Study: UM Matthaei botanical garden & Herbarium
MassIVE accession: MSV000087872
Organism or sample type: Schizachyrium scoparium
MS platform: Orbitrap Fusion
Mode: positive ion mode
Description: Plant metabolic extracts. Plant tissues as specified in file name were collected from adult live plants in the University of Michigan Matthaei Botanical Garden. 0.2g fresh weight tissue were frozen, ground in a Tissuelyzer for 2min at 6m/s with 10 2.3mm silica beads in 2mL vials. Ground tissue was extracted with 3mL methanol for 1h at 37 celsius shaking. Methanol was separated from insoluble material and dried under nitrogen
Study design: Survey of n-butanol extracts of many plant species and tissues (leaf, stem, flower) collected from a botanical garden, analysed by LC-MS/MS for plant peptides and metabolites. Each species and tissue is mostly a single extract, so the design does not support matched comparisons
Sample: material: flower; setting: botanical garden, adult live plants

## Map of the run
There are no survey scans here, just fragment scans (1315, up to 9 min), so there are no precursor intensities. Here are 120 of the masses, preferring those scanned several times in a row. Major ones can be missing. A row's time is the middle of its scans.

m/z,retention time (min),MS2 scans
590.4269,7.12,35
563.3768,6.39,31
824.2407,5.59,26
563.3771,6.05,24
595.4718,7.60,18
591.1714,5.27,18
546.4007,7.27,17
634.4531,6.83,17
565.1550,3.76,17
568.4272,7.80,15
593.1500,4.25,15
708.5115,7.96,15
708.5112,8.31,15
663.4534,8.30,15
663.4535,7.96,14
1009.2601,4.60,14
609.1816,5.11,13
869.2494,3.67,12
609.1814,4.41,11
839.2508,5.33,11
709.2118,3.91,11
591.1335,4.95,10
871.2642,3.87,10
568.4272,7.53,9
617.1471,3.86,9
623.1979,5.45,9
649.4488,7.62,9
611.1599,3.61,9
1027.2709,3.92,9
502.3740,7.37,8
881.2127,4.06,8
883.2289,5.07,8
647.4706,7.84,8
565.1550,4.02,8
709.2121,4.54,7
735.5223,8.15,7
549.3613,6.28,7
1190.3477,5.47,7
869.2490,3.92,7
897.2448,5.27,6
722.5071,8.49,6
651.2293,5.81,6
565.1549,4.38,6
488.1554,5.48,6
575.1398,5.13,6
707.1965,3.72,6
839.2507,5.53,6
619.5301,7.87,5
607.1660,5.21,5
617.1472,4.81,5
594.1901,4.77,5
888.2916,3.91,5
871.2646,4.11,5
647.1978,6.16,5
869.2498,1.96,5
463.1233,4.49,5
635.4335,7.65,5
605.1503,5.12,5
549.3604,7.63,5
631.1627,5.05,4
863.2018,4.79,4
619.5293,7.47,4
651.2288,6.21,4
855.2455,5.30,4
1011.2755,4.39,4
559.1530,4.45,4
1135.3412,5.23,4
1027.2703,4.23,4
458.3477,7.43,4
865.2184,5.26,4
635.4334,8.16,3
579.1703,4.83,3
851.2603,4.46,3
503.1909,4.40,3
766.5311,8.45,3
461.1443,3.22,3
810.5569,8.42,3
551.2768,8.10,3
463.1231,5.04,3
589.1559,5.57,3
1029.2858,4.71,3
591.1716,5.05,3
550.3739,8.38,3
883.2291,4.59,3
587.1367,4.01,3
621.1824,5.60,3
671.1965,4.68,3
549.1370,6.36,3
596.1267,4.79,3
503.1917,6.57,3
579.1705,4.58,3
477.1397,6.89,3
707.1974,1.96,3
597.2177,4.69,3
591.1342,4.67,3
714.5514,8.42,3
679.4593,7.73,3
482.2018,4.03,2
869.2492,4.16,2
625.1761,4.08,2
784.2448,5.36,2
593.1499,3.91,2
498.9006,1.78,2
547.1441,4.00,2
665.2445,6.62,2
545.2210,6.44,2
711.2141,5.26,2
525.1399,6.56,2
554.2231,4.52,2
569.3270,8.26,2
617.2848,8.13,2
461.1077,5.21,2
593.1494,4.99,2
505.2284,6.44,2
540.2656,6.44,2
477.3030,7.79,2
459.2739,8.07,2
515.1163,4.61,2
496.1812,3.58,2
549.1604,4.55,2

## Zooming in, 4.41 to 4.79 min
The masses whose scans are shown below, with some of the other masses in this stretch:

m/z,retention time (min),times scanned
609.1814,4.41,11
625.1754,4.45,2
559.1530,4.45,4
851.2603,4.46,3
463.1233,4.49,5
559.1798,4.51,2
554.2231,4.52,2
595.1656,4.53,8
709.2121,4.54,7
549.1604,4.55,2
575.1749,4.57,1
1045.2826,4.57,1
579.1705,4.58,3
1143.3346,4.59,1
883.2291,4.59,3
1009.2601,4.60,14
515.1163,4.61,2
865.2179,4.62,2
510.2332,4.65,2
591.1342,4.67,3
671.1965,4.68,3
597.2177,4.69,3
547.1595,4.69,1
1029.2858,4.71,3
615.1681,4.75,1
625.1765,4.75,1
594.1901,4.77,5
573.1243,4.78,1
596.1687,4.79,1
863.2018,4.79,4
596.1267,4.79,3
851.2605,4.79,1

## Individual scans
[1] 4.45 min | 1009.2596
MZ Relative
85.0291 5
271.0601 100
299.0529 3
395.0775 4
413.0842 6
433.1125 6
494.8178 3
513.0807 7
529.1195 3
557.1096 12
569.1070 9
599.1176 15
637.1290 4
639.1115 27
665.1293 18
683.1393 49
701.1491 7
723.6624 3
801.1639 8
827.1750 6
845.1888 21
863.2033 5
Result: Ion C48H49O24+, likely [M+H]+ of C48H48O24; structure open. (p = 0.86). Class: Flavonoids.
Peaks: m/z 85.0291 C4H5O2+ | m/z 271.0601 C15H11O5+ | m/z 433.1125 C21H21O10+ | m/z 513.0807 C28H17O10+ | m/z 557.1096 C30H21O11+ | m/z 599.1176 C32H23O12+ | m/z 639.1115 C34H23O13+ | m/z 665.1293 C36H25O13+ | m/z 683.1393 C36H27O14+ | m/z 701.1491 C36H29O15+ | m/z 801.1639 C40H33O18+ | m/z 845.1888 C42H37O19+ | m/z 863.2033 C42H39O20+

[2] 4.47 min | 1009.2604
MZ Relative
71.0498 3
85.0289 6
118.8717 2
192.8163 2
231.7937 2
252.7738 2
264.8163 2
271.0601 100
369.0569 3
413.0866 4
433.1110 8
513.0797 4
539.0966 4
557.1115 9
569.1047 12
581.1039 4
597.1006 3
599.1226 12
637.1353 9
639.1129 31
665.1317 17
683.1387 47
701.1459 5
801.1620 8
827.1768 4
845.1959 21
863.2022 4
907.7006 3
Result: Ion C48H49O24+, likely [M+H]+ of C48H48O24; structure open. (p = 0.86). Class: Flavonoids.
Peaks: m/z 85.0289 C4H5O2+ | m/z 271.0601 C15H11O5+ | m/z 513.0797 C28H17O10+ | m/z 557.1115 C23H25O16+ | m/z 599.1226 C25H27O17+ | m/z 637.1353 C35H25O12+ | m/z 639.1129 C34H23O13+ | m/z 665.1317 C36H25O13+ | m/z 683.1387 C36H27O14+ | m/z 863.2022 C42H39O20+

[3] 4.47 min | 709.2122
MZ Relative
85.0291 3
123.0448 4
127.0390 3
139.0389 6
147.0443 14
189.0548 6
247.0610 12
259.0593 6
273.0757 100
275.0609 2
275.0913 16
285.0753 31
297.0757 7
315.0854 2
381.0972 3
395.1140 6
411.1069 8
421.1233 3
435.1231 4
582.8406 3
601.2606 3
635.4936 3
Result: Ion C36H37O15+, likely [M+H]+ of C36H36O15; structure open. (p = 0.98). Class: Flavonoids.
Peaks: m/z 139.0389 C7H7O3+ | m/z 147.0443 C9H7O2+ | m/z 189.0548 C11H9O3+ | m/z 247.0610 C13H11O5+ | m/z 259.0593 C14H11O5+ | m/z 273.0757 C15H13O5+ | m/z 275.0913 C15H15O5+ | m/z 285.0753 C16H13O5+ | m/z 297.0757 C17H13O5+ | m/z 395.1140 C22H19O7+ | m/z 411.1069 C22H19O8+
Candidates for C36H36O15 [M+H]+, with the chance of each: OCC1OC(Oc2cc(O)cc3c2C(c2c(O)cc(O)c4c2OC(c2ccc(O)c(O)c2)CC4)CC(c2ccc(O)c(O)c2)O3)C(O)C(O)C1O (in silico) 0.12 | something else 0.88

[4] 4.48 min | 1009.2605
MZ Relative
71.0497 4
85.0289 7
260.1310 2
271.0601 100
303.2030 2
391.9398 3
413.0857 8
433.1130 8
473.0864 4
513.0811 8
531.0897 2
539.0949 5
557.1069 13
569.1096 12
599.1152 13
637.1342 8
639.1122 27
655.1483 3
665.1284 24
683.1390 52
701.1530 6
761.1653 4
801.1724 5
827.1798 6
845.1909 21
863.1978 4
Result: Ion C48H49O24+, likely [M+H]+ of C48H48O24; structure open. (p = 0.86). Class: Flavonoids.
Peaks: m/z 85.0289 C4H5O2+ | m/z 271.0601 C15H11O5+ | m/z 413.0857 C21H17O9+ | m/z 433.1130 C21H21O10+ | m/z 513.0811 C28H17O10+ | m/z 557.1069 C30H21O11+ | m/z 569.1096 C31H21O11+ | m/z 637.1342 C35H25O12+ | m/z 639.1122 C34H23O13+ | m/z 665.1284 C36H25O13+ | m/z 683.1390 C36H27O14+ | m/z 801.1724 C33H37O23+ | m/z 827.1798 C42H35O18+ | m/z 845.1909 C42H37O19+

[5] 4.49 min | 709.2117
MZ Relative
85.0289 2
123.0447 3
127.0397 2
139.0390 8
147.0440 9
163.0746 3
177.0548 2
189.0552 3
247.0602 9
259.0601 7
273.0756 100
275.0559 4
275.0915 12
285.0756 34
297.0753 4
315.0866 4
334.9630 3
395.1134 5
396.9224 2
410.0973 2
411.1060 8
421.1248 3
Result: Ion C36H37O15+, likely [M+H]+ of C36H36O15; structure open. (p = 0.98). Class: Flavonoids.
Peaks: m/z 139.0390 C7H7O3+ | m/z 147.0440 C9H7O2+ | m/z 247.0602 C13H11O5+ | m/z 259.0601 C14H11O5+ | m/z 273.0756 C15H13O5+ | m/z 275.0915 C15H15O5+ | m/z 285.0756 C16H13O5+ | m/z 297.0753 C17H13O5+ | m/z 315.0866 C17H15O6+ | m/z 395.1134 C22H19O7+ | m/z 411.1060 C22H19O8+
Candidates for C36H36O15 [M+H]+, with the chance of each: OCC1OC(Oc2cc(O)cc3c2C(c2c(O)cc(O)c4c2OC(c2ccc(O)c(O)c2)CC4)CC(c2ccc(O)c(O)c2)O3)C(O)C(O)C1O (in silico) 0.12 | something else 0.88

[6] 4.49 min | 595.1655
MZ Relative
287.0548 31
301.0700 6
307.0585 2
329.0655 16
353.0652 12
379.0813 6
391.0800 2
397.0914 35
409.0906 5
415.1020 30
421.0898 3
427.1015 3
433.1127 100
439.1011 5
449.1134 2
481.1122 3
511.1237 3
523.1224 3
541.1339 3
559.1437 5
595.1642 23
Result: Ion formula C27H31O15+; adduct and structure open. (p = 1.00).
Peaks: m/z 287.0548 C15H11O6+ | m/z 301.0700 C16H13O6+ | m/z 329.0655 C17H13O7+ | m/z 353.0652 C19H13O7+ | m/z 397.0914 C21H17O8+ | m/z 415.1020 C21H19O9+ | m/z 433.1127 C21H21O10+ | m/z 559.1437 C27H27O13+ (2 H2O lost) | m/z 595.1642 precursor

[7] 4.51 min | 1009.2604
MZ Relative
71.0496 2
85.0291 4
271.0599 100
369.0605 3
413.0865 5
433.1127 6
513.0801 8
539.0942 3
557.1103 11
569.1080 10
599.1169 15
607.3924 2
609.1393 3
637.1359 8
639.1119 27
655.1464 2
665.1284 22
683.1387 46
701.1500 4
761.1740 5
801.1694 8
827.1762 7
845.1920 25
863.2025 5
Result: Ion C48H49O24+, likely [M+H]+ of C48H48O24; structure open. (p = 0.86). Class: Flavonoids.
Peaks: m/z 271.0599 C15H11O5+ | m/z 413.0865 C21H17O9+ | m/z 433.1127 C21H21O10+ | m/z 513.0801 C28H17O10+ | m/z 557.1103 C30H21O11+ | m/z 569.1080 C31H21O11+ | m/z 599.1169 C32H23O12+ | m/z 637.1359 C35H25O12+ | m/z 639.1119 C34H23O13+ | m/z 665.1284 C36H25O13+ | m/z 683.1387 C36H27O14+ | m/z 845.1920 C42H37O19+ | m/z 863.2025 C42H39O20+

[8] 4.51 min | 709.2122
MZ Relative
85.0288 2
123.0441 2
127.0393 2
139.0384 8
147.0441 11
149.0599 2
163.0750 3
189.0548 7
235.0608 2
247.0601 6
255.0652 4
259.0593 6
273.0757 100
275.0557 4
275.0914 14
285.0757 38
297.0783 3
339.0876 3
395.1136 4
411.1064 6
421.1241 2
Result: Ion C36H37O15+, likely [M+H]+ of C36H36O15; structure open. (p = 0.99). Class: Flavonoids.
Peaks: m/z 139.0384 C7H7O3+ | m/z 147.0441 C9H7O2+ | m/z 189.0548 C11H9O3+ | m/z 247.0601 C13H11O5+ | m/z 259.0593 C14H11O5+ | m/z 273.0757 C15H13O5+ | m/z 275.0914 C15H15O5+ | m/z 285.0757 C16H13O5+ | m/z 411.1064 C22H19O8+
Candidates for C36H36O15 [M+H]+, with the chance of each: OCC1OC(Oc2cc(O)cc3c2C(c2c(O)cc(O)c4c2OC(c2ccc(O)c(O)c2)CC4)CC(c2ccc(O)c(O)c2)O3)C(O)C(O)C1O (in silico) 0.12 | something else 0.88

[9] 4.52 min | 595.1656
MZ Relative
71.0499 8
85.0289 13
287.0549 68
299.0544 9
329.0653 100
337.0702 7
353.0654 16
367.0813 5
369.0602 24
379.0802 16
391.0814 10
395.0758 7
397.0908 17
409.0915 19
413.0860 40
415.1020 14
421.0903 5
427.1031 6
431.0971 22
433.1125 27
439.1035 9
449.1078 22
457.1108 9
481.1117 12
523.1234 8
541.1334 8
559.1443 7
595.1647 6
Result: Ion formula C27H31O15+; adduct and structure open. (p = 1.00).
Peaks: m/z 71.0499 C4H7O+ | m/z 85.0289 C4H5O2+ | m/z 287.0549 C15H11O6+ | m/z 299.0544 C16H11O6+ | m/z 329.0653 C17H13O7+ | m/z 337.0702 C19H13O6+ | m/z 353.0654 C19H13O7+ | m/z 367.0813 C20H15O7+ | m/z 369.0602 C19H13O8+ | m/z 397.0908 C21H17O8+ | m/z 413.0860 C21H17O9+ | m/z 415.1020 C21H19O9+ | m/z 427.1031 C22H19O9+ | m/z 431.0971 C21H19O10+ | m/z 433.1125 C21H21O10+ | m/z 449.1078 C21H21O11+ | m/z 481.1117 C25H21O10+ | m/z 523.1234 C27H23O11+ | m/z 541.1334 C27H25O12+ (3 H2O lost) | m/z 559.1443 C27H27O13+ (2 H2O lost) | m/z 595.1647 precursor

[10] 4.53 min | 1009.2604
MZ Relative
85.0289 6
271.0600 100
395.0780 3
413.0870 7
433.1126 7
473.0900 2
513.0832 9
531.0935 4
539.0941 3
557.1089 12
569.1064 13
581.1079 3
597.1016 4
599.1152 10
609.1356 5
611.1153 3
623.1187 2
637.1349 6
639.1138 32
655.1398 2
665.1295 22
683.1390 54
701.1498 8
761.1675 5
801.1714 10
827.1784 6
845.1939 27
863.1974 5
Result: Ion C48H49O24+, likely [M+H]+ of C48H48O24; structure open. (p = 0.86). Class: Flavonoids.
Peaks: m/z 85.0289 C4H5O2+ | m/z 271.0600 C15H11O5+ | m/z 413.0870 C21H17O9+ | m/z 433.1126 C21H21O10+ | m/z 513.0832 C28H17O10+ | m/z 557.1089 C30H21O11+ | m/z 597.1016 C32H21O12+ | m/z 609.1356 C16H33O24+ | m/z 637.1349 C35H25O12+ | m/z 639.1138 C34H23O13+ | m/z 665.1295 C36H25O13+ | m/z 683.1390 C36H27O14+ | m/z 701.1498 C36H29O15+ | m/z 801.1714 C33H37O23+ | m/z 827.1784 C42H35O18+ | m/z 845.1939 C42H37O19+

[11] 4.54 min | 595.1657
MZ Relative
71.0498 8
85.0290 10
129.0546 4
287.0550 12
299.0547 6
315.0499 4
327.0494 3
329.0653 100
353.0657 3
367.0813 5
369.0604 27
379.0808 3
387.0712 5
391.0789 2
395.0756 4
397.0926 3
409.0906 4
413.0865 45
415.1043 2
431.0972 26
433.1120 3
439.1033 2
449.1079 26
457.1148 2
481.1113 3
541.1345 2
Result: Ion formula C27H31O15+; adduct and structure open. (p = 1.00). Class: Flavonoids.
Peaks: m/z 71.0498 C4H7O+ | m/z 85.0290 C4H5O2+ | m/z 287.0550 C15H11O6+ | m/z 299.0547 C16H11O6+ | m/z 315.0499 C16H11O7+ | m/z 329.0653 C17H13O7+ | m/z 367.0813 C20H15O7+ | m/z 369.0604 C19H13O8+ | m/z 387.0712 C19H15O9+ | m/z 413.0865 C21H17O9+ | m/z 431.0972 C21H19O10+ | m/z 449.1079 C21H21O11+

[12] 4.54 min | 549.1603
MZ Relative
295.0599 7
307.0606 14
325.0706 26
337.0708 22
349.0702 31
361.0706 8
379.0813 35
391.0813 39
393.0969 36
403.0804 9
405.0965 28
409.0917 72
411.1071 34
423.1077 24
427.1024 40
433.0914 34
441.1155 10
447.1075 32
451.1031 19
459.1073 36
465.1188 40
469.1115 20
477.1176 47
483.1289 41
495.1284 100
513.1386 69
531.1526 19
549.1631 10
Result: Ion C26H29O13+, likely [M+H]+ of C26H28O13; structure open. (p = 1.00). Class: Flavonoids.
Peaks: m/z 295.0599 C17H11O5+ | m/z 307.0606 C18H11O5+ | m/z 325.0706 C18H13O6+ | m/z 337.0708 C19H13O6+ | m/z 403.0804 C23H15O7+ | m/z 405.0965 C23H17O7+ | m/z 411.1071 C22H19O8+ | m/z 423.1077 C23H19O8+ | m/z 427.1024 C22H19O9+ | m/z 433.0914 C24H17O8+ | m/z 447.1075 C25H19O8+ | m/z 451.1031 C24H19O9+ | m/z 459.1073 C26H19O8+ | m/z 465.1188 C25H21O9+ | m/z 469.1115 C24H21O10+ | m/z 477.1176 C26H21O9+ | m/z 483.1289 C25H23O10+ | m/z 495.1284 C26H23O10+ (3 H2O lost) | m/z 513.1386 C26H25O11+ (2 H2O lost) | m/z 531.1526 C26H27O12+ (H2O lost) | m/z 549.1631 precursor

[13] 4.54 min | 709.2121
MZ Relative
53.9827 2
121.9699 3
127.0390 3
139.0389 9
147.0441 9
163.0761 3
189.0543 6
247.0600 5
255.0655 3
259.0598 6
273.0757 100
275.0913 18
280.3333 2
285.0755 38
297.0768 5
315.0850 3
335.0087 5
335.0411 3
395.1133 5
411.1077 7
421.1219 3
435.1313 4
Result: Ion C36H37O15+, likely [M+H]+ of C36H36O15; structure open. (p = 0.98). Class: Flavonoids.
Peaks: m/z 139.0389 C7H7O3+ | m/z 147.0441 C9H7O2+ | m/z 189.0543 C11H9O3+ | m/z 247.0600 C13H11O5+ | m/z 259.0598 C14H11O5+ | m/z 273.0757 C15H13O5+ | m/z 275.0913 C15H15O5+ | m/z 285.0755 C16H13O5+ | m/z 297.0768 C17H13O5+ | m/z 395.1133 C22H19O7+ | m/z 411.1077 C22H19O8+
Candidates for C36H36O15 [M+H]+, with the chance of each: OCC1OC(Oc2cc(O)cc3c2C(c2c(O)cc(O)c4c2OC(c2ccc(O)c(O)c2)CC4)CC(c2ccc(O)c(O)c2)O3)C(O)C(O)C1O (in silico) 0.12 | something else 0.88

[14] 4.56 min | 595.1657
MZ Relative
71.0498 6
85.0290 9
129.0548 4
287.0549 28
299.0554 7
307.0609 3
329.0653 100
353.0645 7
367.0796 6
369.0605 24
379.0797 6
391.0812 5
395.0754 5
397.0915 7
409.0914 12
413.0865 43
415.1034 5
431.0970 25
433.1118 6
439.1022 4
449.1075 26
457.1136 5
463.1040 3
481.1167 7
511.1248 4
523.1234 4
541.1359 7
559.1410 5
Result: Ion formula C27H31O15+; adduct and structure open. (p = 1.00).
Peaks: m/z 71.0498 C4H7O+ | m/z 85.0290 C4H5O2+ | m/z 287.0549 C15H11O6+ | m/z 299.0554 C16H11O6+ | m/z 329.0653 C17H13O7+ | m/z 353.0645 C19H13O7+ | m/z 369.0605 C19H13O8+ | m/z 397.0915 C21H17O8+ | m/z 413.0865 C21H17O9+ | m/z 415.1034 C21H19O9+ | m/z 431.0970 C21H19O10+ | m/z 433.1118 C21H21O10+ | m/z 449.1075 C21H21O11+ | m/z 457.1136 C23H21O10+ | m/z 481.1167 C18H25O15+ | m/z 541.1359 C27H25O12+ (3 H2O lost)

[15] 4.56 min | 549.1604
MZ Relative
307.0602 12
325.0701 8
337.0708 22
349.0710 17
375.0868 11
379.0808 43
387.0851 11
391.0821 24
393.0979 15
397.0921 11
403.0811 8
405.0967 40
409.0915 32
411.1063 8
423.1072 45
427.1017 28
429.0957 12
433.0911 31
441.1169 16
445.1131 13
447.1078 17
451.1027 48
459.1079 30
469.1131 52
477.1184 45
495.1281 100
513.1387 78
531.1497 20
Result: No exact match. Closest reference: Isoviolanthin, CC1OC(c2c(O)c(C3OC(CO)C(O)C(O)C3O)c3oc(-c4ccc(O)cc4)cc(=O)c3c2O)C(O)C(O)C1O ([M+H]+ 579.1708), shifted by -30.0106 (-CH2O). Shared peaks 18, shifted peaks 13. That gives C26H28O13 ([M+H]+). The scaffold is a hypothesis.
Peaks: m/z 307.0602 C18H11O5+ | m/z 325.0701 C18H13O6+ | m/z 337.0708 C19H13O6+ | m/z 387.0851 C23H15O6+ | m/z 397.0921 C21H17O8+ | m/z 405.0967 C23H17O7+ | m/z 411.1063 C22H19O8+ | m/z 423.1072 C23H19O8+ | m/z 427.1017 C22H19O9+ | m/z 429.0957 C25H17O7+ | m/z 433.0911 C24H17O8+ | m/z 441.1169 C23H21O9+ | m/z 445.1131 C22H21O10+ | m/z 447.1078 C25H19O8+ | m/z 451.1027 C24H19O9+ | m/z 459.1079 C26H19O8+ | m/z 469.1131 C24H21O10+ | m/z 477.1184 C26H21O9+ | m/z 495.1281 C26H23O10+ (3 H2O lost) | m/z 513.1387 C26H25O11+ (2 H2O lost) | m/z 531.1497 C26H27O12+ (H2O lost)

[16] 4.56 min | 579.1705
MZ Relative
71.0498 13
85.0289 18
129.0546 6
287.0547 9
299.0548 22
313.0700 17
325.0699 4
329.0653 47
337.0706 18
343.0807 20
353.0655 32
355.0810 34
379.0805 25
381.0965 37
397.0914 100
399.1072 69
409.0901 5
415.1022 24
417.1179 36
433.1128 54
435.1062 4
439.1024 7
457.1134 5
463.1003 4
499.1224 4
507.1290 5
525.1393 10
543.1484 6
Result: [M+H]+ of C27H30O14; a weak lead is CC1OC(OC2C(c3c(O)cc4oc(-c5ccc(O)c(O)c5)cc(=O)c4c3O)OC(C)C(O)C2O)C(O)C(O)C1O or something close to it. (p = 0.50). Class: Flavonoids.
Peaks: m/z 71.0498 C4H7O+ | m/z 85.0289 C4H5O2+ | m/z 129.0546 C6H9O3+ | m/z 287.0547 C15H11O6+ | m/z 299.0548 C16H11O6+ | m/z 313.0700 C17H13O6+ | m/z 325.0699 C18H13O6+ | m/z 329.0653 C17H13O7+ | m/z 337.0706 C19H13O6+ | m/z 343.0807 C18H15O7+ | m/z 353.0655 C19H13O7+ | m/z 355.0810 C19H15O7+ | m/z 381.0965 C21H17O7+ | m/z 397.0914 C21H17O8+ | m/z 399.1072 C21H19O8+ | m/z 415.1022 C21H19O9+ | m/z 417.1179 C21H21O9+ | m/z 433.1128 C21H21O10+ | m/z 457.1134 C23H21O10+ | m/z 499.1224 C25H23O11+ | m/z 507.1290 C27H23O10+ | m/z 525.1393 C27H25O11+ (3 H2O lost) | m/z 543.1484 C27H27O12+ (2 H2O lost)
Candidates for C27H30O14 [M+H]+, with the chance of each: CC1OC(OC2C(c3c(O)cc4oc(-c5ccc(O)c(O)c5)cc(=O)c4c3O)OC(C)C(O)C2O)C(O)C(O)C1O 0.10 | something else 0.90

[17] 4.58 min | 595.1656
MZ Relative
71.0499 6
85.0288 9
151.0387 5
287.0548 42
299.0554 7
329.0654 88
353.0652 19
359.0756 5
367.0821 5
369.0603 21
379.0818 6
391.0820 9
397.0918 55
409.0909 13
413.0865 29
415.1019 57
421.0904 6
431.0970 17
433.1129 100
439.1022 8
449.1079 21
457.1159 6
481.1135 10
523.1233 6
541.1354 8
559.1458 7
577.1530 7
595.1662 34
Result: Ion formula C27H31O15+; adduct and structure open. (p = 1.00).
Peaks: m/z 71.0499 C4H7O+ | m/z 85.0288 C4H5O2+ | m/z 151.0387 C8H7O3+ | m/z 287.0548 C15H11O6+ | m/z 299.0554 C16H11O6+ | m/z 329.0654 C17H13O7+ | m/z 353.0652 C19H13O7+ | m/z 359.0756 C18H15O8+ | m/z 367.0821 C20H15O7+ | m/z 369.0603 C19H13O8+ | m/z 397.0918 C21H17O8+ | m/z 413.0865 C21H17O9+ | m/z 415.1019 C21H19O9+ | m/z 431.0970 C21H19O10+ | m/z 433.1129 C21H21O10+ | m/z 449.1079 C21H21O11+ | m/z 481.1135 C25H21O10+ | m/z 523.1233 C27H23O11+ | m/z 541.1354 C27H25O12+ (3 H2O lost) | m/z 559.1458 C27H27O13+ (2 H2O lost) | m/z 577.1530 C27H29O14+ (H2O lost) | m/z 595.1662 precursor

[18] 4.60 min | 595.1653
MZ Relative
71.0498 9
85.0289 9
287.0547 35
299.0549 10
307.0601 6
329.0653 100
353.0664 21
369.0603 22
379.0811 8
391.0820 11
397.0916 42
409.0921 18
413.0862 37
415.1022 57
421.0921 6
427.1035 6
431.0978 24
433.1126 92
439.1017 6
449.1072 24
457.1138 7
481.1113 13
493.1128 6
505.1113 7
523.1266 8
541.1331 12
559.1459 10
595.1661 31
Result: Ion formula C27H31O15+; adduct and structure open. (p = 1.00).
Peaks: m/z 71.0498 C4H7O+ | m/z 85.0289 C4H5O2+ | m/z 287.0547 C15H11O6+ | m/z 299.0549 C16H11O6+ | m/z 307.0601 C18H11O5+ | m/z 329.0653 C17H13O7+ | m/z 353.0664 C19H13O7+ | m/z 369.0603 C19H13O8+ | m/z 397.0916 C21H17O8+ | m/z 413.0862 C21H17O9+ | m/z 415.1022 C21H19O9+ | m/z 427.1035 C22H19O9+ | m/z 431.0978 C21H19O10+ | m/z 433.1126 C21H21O10+ | m/z 449.1072 C21H21O11+ | m/z 457.1138 C23H21O10+ | m/z 481.1113 C25H21O10+ | m/z 493.1128 C26H21O10+ | m/z 505.1113 C27H21O10+ | m/z 523.1266 C27H23O11+ | m/z 541.1331 C27H25O12+ (3 H2O lost) | m/z 559.1459 C27H27O13+ (2 H2O lost) | m/z 595.1661 precursor

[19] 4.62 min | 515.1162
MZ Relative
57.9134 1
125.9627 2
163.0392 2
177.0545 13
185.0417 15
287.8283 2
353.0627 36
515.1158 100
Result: Ion C23H24NaO12+, likely [M+Na]+ of C23H24O12; structure open. (p = 0.95).
Peaks: m/z 163.0392 C9H7O3+ | m/z 177.0545 C10H9O3+ | m/z 185.0417 C6H10NaO5+ | m/z 353.0627 C17H14NaO7+ | m/z 515.1158 precursor

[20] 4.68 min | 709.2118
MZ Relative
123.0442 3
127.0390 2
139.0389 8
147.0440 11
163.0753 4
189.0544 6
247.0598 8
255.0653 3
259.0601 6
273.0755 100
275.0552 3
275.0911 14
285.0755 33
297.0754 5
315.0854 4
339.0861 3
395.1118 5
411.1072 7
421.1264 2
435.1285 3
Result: Ion C36H37O15+, likely [M+H]+ of C36H36O15; structure open. (p = 0.99). Class: Flavonoids.
Peaks: m/z 139.0389 C7H7O3+ | m/z 147.0440 C9H7O2+ | m/z 189.0544 C11H9O3+ | m/z 247.0598 C13H11O5+ | m/z 259.0601 C14H11O5+ | m/z 273.0755 C15H13O5+ | m/z 275.0911 C15H15O5+ | m/z 285.0755 C16H13O5+ | m/z 297.0754 C17H13O5+ | m/z 395.1118 C22H19O7+ | m/z 411.1072 C22H19O8+
Candidates for C36H36O15 [M+H]+, with the chance of each: OCC1OC(Oc2cc(O)cc3c2C(c2c(O)cc(O)c4c2OC(c2ccc(O)c(O)c2)CC4)CC(c2ccc(O)c(O)c2)O3)C(O)C(O)C1O (in silico) 0.12 | something else 0.88

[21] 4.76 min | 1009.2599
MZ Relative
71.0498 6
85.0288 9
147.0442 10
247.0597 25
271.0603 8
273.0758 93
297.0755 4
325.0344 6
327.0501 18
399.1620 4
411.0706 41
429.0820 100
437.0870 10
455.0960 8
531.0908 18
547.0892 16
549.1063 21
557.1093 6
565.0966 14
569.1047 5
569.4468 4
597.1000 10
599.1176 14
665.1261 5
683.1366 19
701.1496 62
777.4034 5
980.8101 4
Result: Ion C48H49O24+, likely [M+H]+ of C48H48O24; structure open. (p = 0.87).
Peaks: m/z 71.0498 C4H7O+ | m/z 85.0288 C4H5O2+ | m/z 147.0442 C9H7O2+ | m/z 247.0597 C13H11O5+ | m/z 271.0603 C15H11O5+ | m/z 273.0758 C15H13O5+ | m/z 297.0755 C17H13O5+ | m/z 325.0344 C17H9O7+ | m/z 327.0501 C17H11O7+ | m/z 411.0706 C21H15O9+ | m/z 429.0820 C21H17O10+ | m/z 437.0870 C23H17O9+ | m/z 455.0960 C23H19O10+ | m/z 557.1093 C30H21O11+ | m/z 565.0966 C28H21O13+ | m/z 599.1176 C32H23O12+ | m/z 665.1261 C36H25O13+ | m/z 683.1366 C36H27O14+ | m/z 701.1496 C36H29O15+

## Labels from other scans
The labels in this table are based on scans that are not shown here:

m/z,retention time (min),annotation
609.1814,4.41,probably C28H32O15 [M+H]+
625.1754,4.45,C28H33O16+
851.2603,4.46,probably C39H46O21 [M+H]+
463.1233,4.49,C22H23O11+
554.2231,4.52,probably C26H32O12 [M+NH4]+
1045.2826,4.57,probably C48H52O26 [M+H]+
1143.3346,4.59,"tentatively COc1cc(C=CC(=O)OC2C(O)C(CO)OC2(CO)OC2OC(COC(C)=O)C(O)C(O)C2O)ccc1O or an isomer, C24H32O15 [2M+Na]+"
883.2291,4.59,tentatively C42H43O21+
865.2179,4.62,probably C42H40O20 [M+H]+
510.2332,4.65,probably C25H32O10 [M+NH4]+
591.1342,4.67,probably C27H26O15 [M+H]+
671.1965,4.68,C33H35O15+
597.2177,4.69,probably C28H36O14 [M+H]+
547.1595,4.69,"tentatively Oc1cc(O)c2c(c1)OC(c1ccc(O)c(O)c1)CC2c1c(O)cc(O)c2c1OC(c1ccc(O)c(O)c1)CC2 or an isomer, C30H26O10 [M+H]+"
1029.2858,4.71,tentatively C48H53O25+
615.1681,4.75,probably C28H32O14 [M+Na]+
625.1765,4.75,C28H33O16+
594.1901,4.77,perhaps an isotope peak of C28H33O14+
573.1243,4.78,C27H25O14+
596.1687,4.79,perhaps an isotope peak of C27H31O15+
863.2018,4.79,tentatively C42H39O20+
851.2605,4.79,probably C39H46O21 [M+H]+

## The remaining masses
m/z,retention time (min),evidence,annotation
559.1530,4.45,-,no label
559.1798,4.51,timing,probably [M+Na]+ of the molecule that gives 554.2231 (C26H32O12)
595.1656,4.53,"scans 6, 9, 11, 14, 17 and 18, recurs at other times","C27H31O15+ (perhaps background, or a peak's tail)"
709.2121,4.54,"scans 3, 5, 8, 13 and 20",probably C36H36O15 [M+H]+
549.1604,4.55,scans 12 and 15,probably C26H28O13 [M+H]+
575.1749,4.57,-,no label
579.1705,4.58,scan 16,"tentatively CC1OC(OC2C(c3c(O)cc4oc(-c5ccc(O)c(O)c5)cc(=O)c4c3O)OC(C)C(O)C2O)C(O)C(O)C1O or an isomer, C27H30O14 [M+H]+"
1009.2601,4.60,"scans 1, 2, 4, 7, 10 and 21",probably C48H48O24 [M+H]+
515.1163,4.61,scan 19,probably C23H24O12 [M+Na]+
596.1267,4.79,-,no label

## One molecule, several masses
- At 4.52 min, 2 masses probably come from one molecule, C26H32O12: 554.2231 [M+NH4]+ and 559.1798 [M+Na]+.